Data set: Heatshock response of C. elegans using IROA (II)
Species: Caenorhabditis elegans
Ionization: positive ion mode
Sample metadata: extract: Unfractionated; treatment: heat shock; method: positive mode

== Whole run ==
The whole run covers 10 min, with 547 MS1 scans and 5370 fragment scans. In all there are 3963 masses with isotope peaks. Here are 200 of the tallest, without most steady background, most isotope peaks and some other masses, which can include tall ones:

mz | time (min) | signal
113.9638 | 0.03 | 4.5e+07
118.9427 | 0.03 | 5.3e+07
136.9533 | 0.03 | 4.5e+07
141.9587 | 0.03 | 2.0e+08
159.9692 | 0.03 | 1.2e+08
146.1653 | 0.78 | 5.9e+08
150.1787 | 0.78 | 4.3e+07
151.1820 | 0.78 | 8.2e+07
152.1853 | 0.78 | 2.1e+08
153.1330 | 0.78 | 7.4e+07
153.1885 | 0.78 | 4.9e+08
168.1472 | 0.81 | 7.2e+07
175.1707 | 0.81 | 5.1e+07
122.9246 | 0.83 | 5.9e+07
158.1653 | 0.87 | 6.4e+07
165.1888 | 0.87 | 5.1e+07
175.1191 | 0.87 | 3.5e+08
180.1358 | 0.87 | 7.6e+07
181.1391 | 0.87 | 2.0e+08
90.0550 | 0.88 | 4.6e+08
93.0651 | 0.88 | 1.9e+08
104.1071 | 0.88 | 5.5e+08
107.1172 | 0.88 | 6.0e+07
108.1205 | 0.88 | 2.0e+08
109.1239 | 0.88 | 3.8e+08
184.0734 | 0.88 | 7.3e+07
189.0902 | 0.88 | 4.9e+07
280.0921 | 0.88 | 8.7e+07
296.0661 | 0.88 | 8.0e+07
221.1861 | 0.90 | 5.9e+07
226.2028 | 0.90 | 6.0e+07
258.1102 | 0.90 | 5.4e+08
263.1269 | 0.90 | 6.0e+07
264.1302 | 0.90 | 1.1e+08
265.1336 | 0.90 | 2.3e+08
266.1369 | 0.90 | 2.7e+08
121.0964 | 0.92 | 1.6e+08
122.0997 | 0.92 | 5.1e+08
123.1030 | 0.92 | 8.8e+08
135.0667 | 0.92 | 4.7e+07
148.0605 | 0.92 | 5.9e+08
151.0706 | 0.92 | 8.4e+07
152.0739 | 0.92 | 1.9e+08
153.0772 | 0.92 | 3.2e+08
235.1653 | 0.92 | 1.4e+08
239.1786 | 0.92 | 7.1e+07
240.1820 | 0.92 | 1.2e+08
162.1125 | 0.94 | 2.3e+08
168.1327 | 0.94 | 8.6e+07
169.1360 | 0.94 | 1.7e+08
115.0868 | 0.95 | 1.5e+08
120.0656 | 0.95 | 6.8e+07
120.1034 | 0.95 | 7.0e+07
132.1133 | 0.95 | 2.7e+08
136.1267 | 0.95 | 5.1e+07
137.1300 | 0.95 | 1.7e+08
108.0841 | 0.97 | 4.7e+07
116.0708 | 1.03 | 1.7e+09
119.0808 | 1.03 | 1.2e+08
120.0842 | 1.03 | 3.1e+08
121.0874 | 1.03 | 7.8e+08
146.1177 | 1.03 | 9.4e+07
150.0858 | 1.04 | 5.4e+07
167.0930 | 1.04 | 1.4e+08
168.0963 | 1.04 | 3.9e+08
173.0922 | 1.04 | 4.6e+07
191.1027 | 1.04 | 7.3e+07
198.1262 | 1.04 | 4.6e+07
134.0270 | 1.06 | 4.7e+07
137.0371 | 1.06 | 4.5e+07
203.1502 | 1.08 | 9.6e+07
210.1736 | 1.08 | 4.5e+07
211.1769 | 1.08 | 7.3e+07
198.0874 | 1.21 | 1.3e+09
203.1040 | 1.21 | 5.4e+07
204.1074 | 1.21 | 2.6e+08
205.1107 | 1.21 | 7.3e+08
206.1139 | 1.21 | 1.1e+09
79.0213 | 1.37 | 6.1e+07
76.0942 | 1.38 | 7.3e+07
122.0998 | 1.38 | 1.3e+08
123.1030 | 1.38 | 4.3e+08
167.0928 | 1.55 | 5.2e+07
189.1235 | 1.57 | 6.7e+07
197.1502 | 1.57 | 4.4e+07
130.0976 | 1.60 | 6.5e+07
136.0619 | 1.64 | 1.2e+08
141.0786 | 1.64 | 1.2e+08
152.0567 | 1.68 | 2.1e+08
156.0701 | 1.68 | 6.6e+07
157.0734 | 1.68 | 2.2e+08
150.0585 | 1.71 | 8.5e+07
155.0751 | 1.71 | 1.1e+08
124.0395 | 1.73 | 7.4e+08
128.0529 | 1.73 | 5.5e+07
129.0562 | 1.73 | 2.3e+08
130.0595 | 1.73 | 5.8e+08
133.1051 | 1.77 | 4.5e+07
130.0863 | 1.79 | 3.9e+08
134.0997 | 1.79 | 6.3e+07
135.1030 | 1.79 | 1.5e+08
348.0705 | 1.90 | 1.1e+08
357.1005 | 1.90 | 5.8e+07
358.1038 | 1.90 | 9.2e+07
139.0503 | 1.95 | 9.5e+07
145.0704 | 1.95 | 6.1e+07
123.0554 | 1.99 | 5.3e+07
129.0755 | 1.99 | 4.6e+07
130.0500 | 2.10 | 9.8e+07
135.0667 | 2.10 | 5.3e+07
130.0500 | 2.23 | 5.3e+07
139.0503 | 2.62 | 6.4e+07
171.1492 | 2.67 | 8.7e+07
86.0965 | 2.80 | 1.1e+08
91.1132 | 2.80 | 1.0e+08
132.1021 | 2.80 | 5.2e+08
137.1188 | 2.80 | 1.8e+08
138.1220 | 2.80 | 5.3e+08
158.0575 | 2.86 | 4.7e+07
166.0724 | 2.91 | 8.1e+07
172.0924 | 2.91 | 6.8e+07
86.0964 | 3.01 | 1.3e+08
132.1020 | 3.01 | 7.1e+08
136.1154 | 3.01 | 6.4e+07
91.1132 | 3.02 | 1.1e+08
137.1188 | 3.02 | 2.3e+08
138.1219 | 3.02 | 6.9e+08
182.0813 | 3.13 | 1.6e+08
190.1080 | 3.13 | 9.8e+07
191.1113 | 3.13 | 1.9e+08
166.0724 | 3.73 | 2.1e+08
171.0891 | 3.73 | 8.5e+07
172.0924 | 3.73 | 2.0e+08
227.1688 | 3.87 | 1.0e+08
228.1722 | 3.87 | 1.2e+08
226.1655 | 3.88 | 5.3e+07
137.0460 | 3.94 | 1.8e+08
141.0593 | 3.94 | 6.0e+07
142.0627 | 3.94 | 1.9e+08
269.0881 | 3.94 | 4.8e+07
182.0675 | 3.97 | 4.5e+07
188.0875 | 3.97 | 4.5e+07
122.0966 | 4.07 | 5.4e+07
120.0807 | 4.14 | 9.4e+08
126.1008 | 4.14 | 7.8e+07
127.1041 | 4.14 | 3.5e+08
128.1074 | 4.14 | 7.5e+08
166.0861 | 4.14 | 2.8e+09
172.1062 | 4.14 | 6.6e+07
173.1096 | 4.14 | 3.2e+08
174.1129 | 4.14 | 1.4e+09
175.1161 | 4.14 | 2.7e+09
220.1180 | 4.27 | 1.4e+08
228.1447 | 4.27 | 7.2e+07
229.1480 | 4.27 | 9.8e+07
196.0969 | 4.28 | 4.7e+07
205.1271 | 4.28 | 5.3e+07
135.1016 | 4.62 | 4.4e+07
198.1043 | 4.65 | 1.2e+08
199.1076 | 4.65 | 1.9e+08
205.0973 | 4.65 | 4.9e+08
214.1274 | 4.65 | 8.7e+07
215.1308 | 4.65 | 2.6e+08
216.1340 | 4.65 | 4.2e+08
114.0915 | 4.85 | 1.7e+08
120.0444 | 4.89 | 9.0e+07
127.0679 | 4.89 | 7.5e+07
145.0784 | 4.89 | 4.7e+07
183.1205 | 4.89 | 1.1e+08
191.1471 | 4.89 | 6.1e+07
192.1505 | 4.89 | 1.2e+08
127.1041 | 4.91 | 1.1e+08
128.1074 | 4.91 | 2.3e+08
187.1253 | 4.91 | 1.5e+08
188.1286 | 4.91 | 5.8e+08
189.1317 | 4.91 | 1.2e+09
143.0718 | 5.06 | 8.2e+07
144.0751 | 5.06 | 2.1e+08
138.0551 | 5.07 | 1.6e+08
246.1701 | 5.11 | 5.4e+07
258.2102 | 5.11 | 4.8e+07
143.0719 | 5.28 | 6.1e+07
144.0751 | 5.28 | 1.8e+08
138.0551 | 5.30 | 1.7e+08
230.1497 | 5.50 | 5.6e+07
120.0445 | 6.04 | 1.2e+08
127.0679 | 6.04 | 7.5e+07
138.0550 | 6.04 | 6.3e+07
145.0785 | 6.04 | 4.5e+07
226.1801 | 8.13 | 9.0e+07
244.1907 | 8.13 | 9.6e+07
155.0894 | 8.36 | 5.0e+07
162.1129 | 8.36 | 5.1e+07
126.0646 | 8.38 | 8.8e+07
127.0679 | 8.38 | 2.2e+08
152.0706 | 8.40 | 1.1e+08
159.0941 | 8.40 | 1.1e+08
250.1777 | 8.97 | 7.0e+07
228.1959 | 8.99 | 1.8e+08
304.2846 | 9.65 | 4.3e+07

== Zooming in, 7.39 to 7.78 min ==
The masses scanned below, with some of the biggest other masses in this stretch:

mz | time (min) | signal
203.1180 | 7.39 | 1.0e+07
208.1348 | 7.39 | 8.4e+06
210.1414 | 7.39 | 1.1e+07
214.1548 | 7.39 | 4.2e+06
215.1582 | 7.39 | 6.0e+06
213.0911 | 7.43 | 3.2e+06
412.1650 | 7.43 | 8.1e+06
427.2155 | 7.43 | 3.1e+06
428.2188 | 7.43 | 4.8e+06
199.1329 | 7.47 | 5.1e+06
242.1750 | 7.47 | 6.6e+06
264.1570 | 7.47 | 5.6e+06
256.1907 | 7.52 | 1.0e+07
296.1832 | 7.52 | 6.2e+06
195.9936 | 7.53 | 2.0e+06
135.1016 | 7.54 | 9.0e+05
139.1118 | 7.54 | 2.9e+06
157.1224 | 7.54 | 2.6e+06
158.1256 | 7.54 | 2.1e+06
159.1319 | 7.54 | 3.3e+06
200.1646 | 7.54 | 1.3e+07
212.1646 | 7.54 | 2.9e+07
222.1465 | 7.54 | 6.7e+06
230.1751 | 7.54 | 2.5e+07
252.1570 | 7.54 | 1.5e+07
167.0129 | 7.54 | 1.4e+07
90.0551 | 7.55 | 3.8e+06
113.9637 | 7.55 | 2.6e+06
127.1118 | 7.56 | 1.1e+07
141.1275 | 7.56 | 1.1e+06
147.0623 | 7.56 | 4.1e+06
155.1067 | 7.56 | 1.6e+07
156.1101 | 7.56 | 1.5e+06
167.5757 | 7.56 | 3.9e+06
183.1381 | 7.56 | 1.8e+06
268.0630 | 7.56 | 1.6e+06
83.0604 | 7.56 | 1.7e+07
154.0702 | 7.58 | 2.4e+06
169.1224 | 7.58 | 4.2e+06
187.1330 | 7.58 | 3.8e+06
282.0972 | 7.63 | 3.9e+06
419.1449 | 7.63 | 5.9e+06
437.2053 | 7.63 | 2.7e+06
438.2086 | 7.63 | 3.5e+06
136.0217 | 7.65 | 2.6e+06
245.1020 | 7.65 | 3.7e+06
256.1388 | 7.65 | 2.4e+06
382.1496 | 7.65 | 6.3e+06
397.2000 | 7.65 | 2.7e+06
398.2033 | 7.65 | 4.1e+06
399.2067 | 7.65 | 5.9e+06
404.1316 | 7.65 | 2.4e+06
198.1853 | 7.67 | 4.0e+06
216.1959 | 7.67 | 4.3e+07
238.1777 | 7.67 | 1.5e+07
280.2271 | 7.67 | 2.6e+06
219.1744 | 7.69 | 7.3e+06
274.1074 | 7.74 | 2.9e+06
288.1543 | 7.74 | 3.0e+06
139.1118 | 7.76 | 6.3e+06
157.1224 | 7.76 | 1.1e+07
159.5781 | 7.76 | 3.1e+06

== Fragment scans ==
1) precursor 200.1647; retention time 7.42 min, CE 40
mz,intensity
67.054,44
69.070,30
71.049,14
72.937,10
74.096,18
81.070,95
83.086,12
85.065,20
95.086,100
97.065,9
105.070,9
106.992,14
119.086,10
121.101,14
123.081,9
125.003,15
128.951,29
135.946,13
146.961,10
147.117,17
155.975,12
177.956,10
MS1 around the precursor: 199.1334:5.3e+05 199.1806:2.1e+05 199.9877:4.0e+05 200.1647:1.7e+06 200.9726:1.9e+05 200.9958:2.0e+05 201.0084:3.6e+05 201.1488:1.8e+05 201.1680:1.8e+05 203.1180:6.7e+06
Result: Ion formula C11H22NO2+; adduct and structure open. Confidence 0.96.
Annotated peaks: 67.054 C5H7+ loss of C6H15NO2; 69.070 C5H9+ loss of C6H13NO2; 71.049 C4H7O+ loss of C7H15NO; 81.070 C6H9+ loss of C5H13NO2; 83.086 C6H11+ loss of C5H11NO2; 85.065 C5H9O+ loss of C6H13NO; 95.086 C7H11+ loss of C4H11NO2; 97.065 C6H9O+ loss of C5H13NO; 105.070 C8H9+; 119.086 C9H11+; 121.101 C9H13+; 123.081 C8H11O+; 147.117 C11H15+ loss of 2 H2O + NH3

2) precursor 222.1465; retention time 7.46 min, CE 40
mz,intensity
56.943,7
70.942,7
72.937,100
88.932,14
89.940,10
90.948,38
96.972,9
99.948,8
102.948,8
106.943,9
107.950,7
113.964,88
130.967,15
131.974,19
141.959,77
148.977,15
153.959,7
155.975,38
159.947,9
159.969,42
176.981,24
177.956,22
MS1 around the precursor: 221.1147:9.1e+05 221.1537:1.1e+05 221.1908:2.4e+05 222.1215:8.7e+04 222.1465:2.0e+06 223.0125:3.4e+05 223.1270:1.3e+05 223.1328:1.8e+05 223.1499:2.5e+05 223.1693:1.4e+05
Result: Ion formula C11H21NNaO2+; adduct and structure open. This ion alone may not settle the call. Some main peaks are unassigned, so the spectrum may be mixed.

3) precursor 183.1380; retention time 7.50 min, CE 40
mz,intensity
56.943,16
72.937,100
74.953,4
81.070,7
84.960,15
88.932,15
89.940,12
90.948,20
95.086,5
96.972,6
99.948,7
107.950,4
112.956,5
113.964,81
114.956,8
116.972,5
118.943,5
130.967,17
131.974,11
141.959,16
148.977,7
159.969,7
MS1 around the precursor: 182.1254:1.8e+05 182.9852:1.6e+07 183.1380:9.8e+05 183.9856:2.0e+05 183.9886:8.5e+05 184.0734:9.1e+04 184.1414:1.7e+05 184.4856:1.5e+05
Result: Ion formula C11H19O2+; adduct and structure open. This ion alone may not settle the call. Some main peaks are unassigned, so the spectrum may be mixed. The spectrum may be mixed.

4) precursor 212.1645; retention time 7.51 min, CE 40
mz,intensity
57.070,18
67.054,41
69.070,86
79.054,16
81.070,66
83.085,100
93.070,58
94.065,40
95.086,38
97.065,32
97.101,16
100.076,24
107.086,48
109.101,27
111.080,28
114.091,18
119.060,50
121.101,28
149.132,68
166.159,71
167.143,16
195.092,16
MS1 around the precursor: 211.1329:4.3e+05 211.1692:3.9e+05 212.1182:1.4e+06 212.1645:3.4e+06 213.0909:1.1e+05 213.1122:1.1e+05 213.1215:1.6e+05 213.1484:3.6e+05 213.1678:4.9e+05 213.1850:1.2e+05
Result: Level 3: related to the [M+H-H2O]+ ion of Dodecanedioic acid, O=C(O)CCCCCCCCCCC(=O)O, with +HN -O (-0.9840 Da). That gives C12H22NO2+. The link is tentative.
Annotated peaks: 57.070 C4H9+ loss of C8H13NO2; 67.054 C5H7+ loss of C7H15NO2; 69.070 C5H9+ loss of C7H13NO2; 79.054 C6H7+ loss of C6H15NO2; 81.070 C6H9+ loss of C6H13NO2; 83.085 C6H11+ loss of C6H11NO2; 93.070 C7H9+ loss of C5H13NO2; 95.086 C7H11+ loss of C5H11NO2; 97.065 C6H9O+ loss of C6H13NO; 97.101 C7H13+ loss of C5H9NO2; 107.086 C8H11+ loss of C4H11NO2; 109.101 C8H13+ loss of C4H9NO2; 111.080 C7H11O+ loss of C5H11NO; 114.091 C6H12NO+ loss of C6H10O; 121.101 C9H13+ loss of C3H9NO2; 149.132 C11H17+ loss of CH5NO2; 166.159 C11H20N+ loss of CH2O2; 167.143 C11H19O+ loss of CH3NO

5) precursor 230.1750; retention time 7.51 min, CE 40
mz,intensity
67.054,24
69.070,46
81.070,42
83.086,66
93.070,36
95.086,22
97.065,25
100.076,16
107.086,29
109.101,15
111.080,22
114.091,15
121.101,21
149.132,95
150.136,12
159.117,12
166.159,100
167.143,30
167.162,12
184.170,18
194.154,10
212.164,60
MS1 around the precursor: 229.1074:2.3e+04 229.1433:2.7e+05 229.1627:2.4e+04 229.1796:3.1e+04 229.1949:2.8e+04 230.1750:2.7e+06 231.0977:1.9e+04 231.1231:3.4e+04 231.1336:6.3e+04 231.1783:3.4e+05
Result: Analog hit: Dodecanedioic acid | O=C(O)CCCCCCCCCCC(=O)O | [M+H]+ | delta -0.9840 | +HN -O. Ion C12H24NO3+, neutral C12H23NO3. Likely change: O replaced by NH (such as acid to amide). The link is tentative.
Annotated peaks: 67.054 C5H7+ loss of C7H17NO3; 69.070 C5H9+ loss of C7H15NO3; 81.070 C6H9+ loss of C6H15NO3; 83.086 C6H11+ loss of C6H13NO3; 93.070 C7H9+; 95.086 C7H11+ loss of C5H13NO3; 97.065 C6H9O+ loss of C6H15NO2; 100.076 C5H10NO+ loss of C7H14O2; 107.086 C8H11+; 109.101 C8H13+ loss of C4H11NO3; 111.080 C7H11O+ loss of C5H13NO2; 114.091 C6H12NO+ loss of C6H12O2; 121.101 C9H13+; 149.132 C11H17+; 159.117 C12H15+; 166.159 C11H20N+ loss of CH2O2 + H2O; 167.143 C11H19O+ loss of CH5NO2; 184.170 C11H22NO+ loss of CH2O2; 194.154 C12H20NO+ loss of 2 H2O; 212.164 C12H22NO2+ loss of H2O

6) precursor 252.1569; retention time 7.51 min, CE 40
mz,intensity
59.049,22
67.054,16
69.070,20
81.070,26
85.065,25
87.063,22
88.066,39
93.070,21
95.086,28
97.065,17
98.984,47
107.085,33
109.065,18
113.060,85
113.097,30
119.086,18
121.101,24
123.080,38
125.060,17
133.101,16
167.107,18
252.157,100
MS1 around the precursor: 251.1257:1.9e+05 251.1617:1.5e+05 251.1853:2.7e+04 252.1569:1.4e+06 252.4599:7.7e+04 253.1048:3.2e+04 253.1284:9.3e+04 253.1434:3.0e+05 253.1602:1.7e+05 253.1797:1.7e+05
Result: Elutes with scan 5, and together they fit one molecule, C12H23NO3, as [M+H]+ there and [M+Na]+ here. So this ion is probably C12H23NNaO3+.
Annotated peaks: 59.049 C3H7O+ loss of C9H16NNaO2; 67.054 C5H7+ loss of C7H16NNaO3; 69.070 C5H9+ loss of C7H14NNaO3; 81.070 C6H9+ loss of C6H14NNaO3; 85.065 C5H9O+ loss of C7H14NNaO2; 93.070 C7H9+; 95.086 C7H11+ loss of C5H12NNaO3; 97.065 C6H9O+ loss of C6H14NNaO2; 107.085 C8H11+; 109.065 C7H9O+; 113.060 C6H9O2+ loss of C6H14NNaO; 113.097 C7H13O+ loss of C5H10NNaO2; 119.086 C9H11+; 121.101 C9H13+; 123.080 C8H11O+; 125.060 C7H9O2+; 133.101 C10H13+; 167.107 C10H15O2+; 252.157 C12H23NNaO3+ (precursor)

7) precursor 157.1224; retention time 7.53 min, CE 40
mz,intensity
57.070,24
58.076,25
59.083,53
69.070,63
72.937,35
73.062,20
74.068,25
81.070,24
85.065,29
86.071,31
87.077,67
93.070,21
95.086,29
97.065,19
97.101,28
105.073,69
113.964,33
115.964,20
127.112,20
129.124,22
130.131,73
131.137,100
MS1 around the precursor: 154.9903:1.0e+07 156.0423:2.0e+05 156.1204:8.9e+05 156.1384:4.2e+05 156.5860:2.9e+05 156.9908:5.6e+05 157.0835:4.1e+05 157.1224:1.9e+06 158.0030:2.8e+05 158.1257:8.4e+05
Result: Mass differences fit CH2O to 127.112, C2H4O2 to 97.101. Small ions: 127.112 C8H15O+, 97.101 C7H13+, 97.065 C6H9O+, 95.086 C7H11+, 86.071 C3H8N3+, 85.065 C5H9O+, 81.070 C6H9+, 69.070 C5H9+, 57.070 C4H9+. Formula: undetermined. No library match.

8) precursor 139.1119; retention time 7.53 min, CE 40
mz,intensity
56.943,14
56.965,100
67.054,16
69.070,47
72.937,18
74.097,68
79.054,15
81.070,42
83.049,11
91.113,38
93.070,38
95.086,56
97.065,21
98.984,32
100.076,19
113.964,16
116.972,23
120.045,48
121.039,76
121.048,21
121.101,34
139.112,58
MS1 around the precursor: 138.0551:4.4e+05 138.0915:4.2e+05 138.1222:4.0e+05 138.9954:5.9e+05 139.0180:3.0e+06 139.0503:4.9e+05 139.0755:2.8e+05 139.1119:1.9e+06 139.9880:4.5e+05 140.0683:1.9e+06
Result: Ion formula probably C9H15O+. Some main peaks are unassigned, so the spectrum may be mixed. The spectrum may be mixed.

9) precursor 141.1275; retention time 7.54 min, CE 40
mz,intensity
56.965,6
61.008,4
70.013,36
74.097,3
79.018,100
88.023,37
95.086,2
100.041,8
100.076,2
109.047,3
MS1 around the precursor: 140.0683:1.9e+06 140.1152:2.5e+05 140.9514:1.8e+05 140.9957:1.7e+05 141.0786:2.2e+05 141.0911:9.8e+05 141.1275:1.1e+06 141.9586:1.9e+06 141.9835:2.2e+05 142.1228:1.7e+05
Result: Ion C9H17O+, likely [M+H]+ of C9H16O; structure open. Some main peaks are unassigned, so the spectrum may be mixed. The spectrum may be mixed.

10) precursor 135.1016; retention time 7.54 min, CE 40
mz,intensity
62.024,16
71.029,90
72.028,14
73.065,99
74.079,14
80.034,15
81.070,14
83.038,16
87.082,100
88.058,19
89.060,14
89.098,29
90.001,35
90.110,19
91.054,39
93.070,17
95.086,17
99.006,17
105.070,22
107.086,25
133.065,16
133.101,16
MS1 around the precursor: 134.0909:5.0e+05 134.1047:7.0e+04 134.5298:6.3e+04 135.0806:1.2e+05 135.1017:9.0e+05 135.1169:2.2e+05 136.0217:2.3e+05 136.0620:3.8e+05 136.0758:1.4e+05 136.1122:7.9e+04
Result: Ion C6H15O3+, likely [M+H]+ of C6H14O3; structure open. Some main peaks are unassigned, so the spectrum may be mixed.

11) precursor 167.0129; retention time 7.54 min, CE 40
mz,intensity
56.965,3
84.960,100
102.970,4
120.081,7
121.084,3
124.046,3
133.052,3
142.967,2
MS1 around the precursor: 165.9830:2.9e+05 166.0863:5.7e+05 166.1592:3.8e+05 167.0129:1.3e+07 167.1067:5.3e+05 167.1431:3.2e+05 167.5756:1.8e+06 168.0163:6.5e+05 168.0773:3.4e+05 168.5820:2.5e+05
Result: Likely calcium adduct ion: CaC5H7N2O2+. Confidence 0.76.

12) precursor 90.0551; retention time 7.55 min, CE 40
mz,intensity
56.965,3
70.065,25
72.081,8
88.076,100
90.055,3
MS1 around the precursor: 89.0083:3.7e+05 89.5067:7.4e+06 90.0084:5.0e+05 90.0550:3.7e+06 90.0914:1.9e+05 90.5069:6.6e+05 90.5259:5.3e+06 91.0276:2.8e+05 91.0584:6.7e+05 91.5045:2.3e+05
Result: Formula: undetermined. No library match. The spectrum may be mixed.

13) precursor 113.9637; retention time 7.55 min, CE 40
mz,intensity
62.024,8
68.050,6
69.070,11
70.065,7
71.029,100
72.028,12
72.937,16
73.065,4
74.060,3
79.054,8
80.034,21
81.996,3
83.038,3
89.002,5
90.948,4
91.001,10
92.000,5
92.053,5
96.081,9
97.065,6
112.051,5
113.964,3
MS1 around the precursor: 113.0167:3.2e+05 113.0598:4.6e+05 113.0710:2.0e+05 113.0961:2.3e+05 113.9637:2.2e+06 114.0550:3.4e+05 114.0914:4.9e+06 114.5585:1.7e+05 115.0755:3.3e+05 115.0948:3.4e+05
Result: Formula: undetermined. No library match. The spectrum may be mixed.

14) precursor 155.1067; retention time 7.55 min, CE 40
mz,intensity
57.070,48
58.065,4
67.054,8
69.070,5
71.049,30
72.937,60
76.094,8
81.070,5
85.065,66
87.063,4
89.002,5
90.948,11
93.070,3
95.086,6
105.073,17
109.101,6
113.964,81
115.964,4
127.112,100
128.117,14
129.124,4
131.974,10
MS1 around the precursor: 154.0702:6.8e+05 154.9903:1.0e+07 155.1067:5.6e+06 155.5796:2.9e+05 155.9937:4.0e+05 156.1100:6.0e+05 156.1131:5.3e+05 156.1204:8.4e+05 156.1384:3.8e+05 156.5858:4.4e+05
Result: Ion formula C9H15O2+; adduct and structure open. Confidence 1.00.
Annotated peaks: 57.070 C4H9+ loss of C5H6O2; 67.054 C5H7+ loss of C4H8O2; 69.070 C5H9+ loss of C4H6O2; 71.049 C4H7O+ loss of C5H8O; 81.070 C6H9+ loss of C3H6O2; 85.065 C5H9O+ loss of C4H6O; 95.086 C7H11+ loss of C2H4O2; 109.101 C8H13+ loss of CH2O2; 127.112 C8H15O+ loss of CO

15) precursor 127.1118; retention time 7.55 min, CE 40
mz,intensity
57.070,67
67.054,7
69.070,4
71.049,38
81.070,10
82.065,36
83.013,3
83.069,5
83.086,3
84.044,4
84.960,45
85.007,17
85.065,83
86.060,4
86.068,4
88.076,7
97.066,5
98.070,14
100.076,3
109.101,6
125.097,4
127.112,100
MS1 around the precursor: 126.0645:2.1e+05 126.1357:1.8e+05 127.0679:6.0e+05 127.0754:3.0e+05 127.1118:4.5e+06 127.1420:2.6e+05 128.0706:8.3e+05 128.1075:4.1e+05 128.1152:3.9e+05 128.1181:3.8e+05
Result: Ion formula C8H15O+; adduct and structure open. May be an in-source fragment. Confidence 0.98.
Annotated peaks: 57.070 C4H9+ loss of C4H6O; 67.054 C5H7+ loss of C3H8O; 69.070 C5H9+ loss of C3H6O; 71.049 C4H7O+ loss of C4H8; 81.070 C6H9+ loss of C2H6O; 85.065 C5H9O+ loss of C3H6; 109.101 C8H13+ loss of H2O; 127.112 C8H15O+ (precursor)

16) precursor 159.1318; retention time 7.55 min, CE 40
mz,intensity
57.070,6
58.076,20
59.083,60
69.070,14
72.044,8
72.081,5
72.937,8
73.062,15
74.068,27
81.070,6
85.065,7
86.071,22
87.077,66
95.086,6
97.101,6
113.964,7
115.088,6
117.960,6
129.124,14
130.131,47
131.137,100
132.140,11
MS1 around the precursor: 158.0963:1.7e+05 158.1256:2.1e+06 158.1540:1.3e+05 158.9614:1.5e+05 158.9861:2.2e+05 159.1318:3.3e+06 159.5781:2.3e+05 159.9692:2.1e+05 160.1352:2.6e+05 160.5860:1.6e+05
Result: Mass differences fit CO to 131.137. Formula: undetermined. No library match.

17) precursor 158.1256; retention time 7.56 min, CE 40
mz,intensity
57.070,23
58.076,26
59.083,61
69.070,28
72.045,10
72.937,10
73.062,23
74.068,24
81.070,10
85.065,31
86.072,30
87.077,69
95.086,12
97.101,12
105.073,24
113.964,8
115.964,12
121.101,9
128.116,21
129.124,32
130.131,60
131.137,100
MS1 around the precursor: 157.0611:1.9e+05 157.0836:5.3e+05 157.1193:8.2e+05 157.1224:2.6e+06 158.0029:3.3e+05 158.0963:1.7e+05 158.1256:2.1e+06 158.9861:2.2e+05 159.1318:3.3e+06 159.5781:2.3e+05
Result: Ion formula probably C9H17O2+. The selected precursor is its M+1 isotope peak.

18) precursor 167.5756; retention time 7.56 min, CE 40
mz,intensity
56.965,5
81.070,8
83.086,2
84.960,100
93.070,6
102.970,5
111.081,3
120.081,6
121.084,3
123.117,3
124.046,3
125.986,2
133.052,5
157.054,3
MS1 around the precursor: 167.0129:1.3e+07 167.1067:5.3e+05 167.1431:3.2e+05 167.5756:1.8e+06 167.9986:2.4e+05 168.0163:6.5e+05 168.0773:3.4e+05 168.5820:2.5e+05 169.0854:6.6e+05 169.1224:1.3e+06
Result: Formula: undetermined. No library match. The spectrum may be mixed.

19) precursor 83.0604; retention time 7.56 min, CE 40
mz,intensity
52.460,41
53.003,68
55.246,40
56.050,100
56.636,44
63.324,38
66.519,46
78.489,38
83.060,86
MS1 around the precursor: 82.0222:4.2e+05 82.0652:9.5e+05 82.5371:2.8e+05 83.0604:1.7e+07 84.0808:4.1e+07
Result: Ion C4H7N2+, likely [M+H]+ of C4H6N2; structure open. Some main peaks are unassigned, so the spectrum may be mixed.

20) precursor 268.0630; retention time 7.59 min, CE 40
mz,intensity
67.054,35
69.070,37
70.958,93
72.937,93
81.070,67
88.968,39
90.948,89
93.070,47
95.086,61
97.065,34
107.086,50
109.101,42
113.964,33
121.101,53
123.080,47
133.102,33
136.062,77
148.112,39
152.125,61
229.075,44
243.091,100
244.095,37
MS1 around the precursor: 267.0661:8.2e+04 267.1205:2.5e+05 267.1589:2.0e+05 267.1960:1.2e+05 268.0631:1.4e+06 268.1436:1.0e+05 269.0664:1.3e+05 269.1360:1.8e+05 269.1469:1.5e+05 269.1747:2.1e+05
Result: Small ions: 148.112 C10H14N+, 136.062 C5H6N5+, 133.102 C10H13+, 123.080 C8H11O+, 121.101 C9H13+, 109.101 C8H13+, 107.086 C8H11+, 97.065 C6H9O+, 95.086 C7H11+, 93.070 C7H9+, 81.070 C6H9+, 69.070 C5H9+, 67.054 C5H7+. Possible markers: 136.062 (protonated adenine). Formula: undetermined. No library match.

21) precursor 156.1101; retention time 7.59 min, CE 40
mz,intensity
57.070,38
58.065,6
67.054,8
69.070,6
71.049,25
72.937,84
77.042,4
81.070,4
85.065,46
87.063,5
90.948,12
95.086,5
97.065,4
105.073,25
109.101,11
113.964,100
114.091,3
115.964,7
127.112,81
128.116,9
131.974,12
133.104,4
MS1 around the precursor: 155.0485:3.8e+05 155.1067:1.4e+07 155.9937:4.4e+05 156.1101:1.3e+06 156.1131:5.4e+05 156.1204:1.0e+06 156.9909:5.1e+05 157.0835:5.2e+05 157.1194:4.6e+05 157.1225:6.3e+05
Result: Ion formula C9H15O2+; adduct and structure open. The selected precursor is its M+1 isotope peak. The spectrum may be mixed.

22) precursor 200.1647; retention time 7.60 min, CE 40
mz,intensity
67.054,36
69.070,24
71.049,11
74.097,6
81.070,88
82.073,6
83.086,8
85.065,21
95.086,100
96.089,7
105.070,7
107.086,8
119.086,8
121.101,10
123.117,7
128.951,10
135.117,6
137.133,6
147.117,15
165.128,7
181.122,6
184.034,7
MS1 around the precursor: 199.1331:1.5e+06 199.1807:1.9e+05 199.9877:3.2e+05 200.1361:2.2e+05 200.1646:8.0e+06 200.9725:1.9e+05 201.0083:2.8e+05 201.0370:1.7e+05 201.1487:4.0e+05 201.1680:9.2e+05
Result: Ion formula C11H22NO2+; adduct and structure open. Confidence 0.96.
Annotated peaks: 67.054 C5H7+ loss of C6H15NO2; 69.070 C5H9+ loss of C6H13NO2; 71.049 C4H7O+ loss of C7H15NO; 81.070 C6H9+ loss of C5H13NO2; 83.086 C6H11+ loss of C5H11NO2; 85.065 C5H9O+ loss of C6H13NO; 95.086 C7H11+ loss of C4H11NO2; 105.070 C8H9+; 107.086 C8H11+; 119.086 C9H11+; 121.101 C9H13+; 123.117 C9H15+ loss of C2H7NO2; 135.117 C10H15+; 137.133 C10H17+ loss of CH5NO2; 147.117 C11H15+ loss of 2 H2O + NH3; 165.128 C11H17O+ loss of H2O + NH3

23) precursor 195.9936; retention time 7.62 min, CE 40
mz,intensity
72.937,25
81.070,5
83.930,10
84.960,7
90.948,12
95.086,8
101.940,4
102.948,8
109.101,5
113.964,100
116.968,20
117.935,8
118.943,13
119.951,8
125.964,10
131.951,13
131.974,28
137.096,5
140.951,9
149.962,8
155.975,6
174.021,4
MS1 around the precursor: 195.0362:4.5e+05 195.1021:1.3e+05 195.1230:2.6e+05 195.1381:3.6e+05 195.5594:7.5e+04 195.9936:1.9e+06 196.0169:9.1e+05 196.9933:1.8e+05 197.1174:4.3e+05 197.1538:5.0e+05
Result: Likely inorganic or metal-containing ion. Confidence 0.80.

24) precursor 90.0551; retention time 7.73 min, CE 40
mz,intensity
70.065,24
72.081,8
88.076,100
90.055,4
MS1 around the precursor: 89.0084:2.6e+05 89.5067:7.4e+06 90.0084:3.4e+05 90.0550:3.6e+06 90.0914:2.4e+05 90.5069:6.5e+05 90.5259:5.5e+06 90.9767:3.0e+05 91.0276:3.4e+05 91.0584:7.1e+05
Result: Formula: undetermined. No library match. The spectrum may be mixed.

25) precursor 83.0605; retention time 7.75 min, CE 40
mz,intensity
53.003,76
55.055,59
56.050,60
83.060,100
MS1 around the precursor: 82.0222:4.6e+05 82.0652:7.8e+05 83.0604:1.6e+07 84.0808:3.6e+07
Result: Ion C4H7N2+, likely [M+H]+ of C4H6N2; structure open.

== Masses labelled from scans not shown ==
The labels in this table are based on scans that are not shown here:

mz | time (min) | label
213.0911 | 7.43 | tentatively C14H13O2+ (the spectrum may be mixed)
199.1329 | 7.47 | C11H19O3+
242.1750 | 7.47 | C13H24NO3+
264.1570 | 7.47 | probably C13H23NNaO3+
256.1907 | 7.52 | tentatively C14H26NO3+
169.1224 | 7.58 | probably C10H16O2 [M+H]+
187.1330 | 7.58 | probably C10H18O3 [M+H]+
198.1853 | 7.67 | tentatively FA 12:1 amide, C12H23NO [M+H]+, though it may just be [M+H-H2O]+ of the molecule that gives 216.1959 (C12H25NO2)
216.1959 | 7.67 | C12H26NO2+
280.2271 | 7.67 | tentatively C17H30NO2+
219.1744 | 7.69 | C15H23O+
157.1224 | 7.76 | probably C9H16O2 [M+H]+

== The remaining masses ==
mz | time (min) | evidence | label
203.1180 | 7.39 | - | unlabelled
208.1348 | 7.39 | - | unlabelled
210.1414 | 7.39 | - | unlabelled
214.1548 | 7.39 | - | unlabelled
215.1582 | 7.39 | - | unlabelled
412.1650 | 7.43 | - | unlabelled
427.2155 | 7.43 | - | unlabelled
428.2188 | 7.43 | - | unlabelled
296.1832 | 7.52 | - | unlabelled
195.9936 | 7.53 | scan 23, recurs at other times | probably an inorganic or metal-containing ion (perhaps background, or a peak's tail)
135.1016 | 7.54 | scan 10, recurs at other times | probably C6H14O3 [M+H]+ (the spectrum may be mixed) (perhaps background, or a peak's tail)
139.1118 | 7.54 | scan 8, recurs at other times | tentatively C9H15O+ (the spectrum may be mixed) (perhaps background, or a peak's tail)
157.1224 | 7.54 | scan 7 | unlabelled
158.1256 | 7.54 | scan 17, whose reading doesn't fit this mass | unlabelled
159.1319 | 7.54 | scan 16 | unlabelled
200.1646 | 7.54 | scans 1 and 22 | C11H22NO2+
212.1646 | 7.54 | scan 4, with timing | probably [M+H-H2O]+ of the molecule that gives 230.1751 (C12H23NO3)
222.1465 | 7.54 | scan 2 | probably C11H21NNaO2+ (the spectrum may be mixed)
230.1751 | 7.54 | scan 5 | probably C12H23NO3 [M+H]+
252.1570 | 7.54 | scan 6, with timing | probably [M+Na]+ of the molecule that gives 230.1751 (C12H23NO3)
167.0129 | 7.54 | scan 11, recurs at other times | probably a calcium adduct ion (perhaps background, or a peak's tail)
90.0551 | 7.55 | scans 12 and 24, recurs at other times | unlabelled (perhaps background, or a peak's tail)
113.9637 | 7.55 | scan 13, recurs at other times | unlabelled (perhaps background, or a peak's tail)
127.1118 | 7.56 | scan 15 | probably C8H15O+
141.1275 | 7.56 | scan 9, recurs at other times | probably C9H16O [M+H]+ (the spectrum may be mixed) (perhaps background, or a peak's tail)
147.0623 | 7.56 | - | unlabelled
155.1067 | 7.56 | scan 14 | C9H15O2+
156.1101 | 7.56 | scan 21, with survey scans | probably an isotope peak of 155.1067
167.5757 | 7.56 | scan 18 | unlabelled
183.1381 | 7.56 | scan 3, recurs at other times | probably C11H19O2+ (the spectrum may be mixed) (perhaps background, or a peak's tail)
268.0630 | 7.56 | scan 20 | unlabelled
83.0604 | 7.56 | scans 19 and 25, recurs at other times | probably C4H6N2 [M+H]+ (the spectrum may be mixed) (perhaps background, or a peak's tail)
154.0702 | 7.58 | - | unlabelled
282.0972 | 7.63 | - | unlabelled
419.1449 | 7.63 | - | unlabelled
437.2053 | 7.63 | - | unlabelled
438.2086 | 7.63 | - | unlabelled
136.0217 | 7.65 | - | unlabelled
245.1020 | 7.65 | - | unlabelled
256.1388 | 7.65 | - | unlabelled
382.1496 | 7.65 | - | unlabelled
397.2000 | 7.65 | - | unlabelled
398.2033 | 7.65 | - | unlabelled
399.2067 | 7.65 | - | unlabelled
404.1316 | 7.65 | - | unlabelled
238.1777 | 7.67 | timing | probably [M+Na]+ of the molecule that gives 216.1959 (C12H25NO2)
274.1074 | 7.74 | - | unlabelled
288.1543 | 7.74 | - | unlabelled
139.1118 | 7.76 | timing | probably [M+H-H2O]+ of the molecule that gives 157.1224 (C9H16O2)
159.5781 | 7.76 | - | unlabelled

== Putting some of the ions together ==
- At 7.54 min, 3 masses probably come from one molecule, C12H23NO3: 230.1751 [M+H]+, 252.1570 [M+Na]+ and 212.1646 [M+H-H2O]+.
- At 7.67 min, 2 masses probably come from one molecule, C12H25NO2: 216.1959 [M+H]+ and 238.1777 [M+Na]+.
- At 7.76 min, 2 masses probably come from one molecule, C9H16O2: 157.1224 [M+H]+ and 139.1118 [M+H-H2O]+.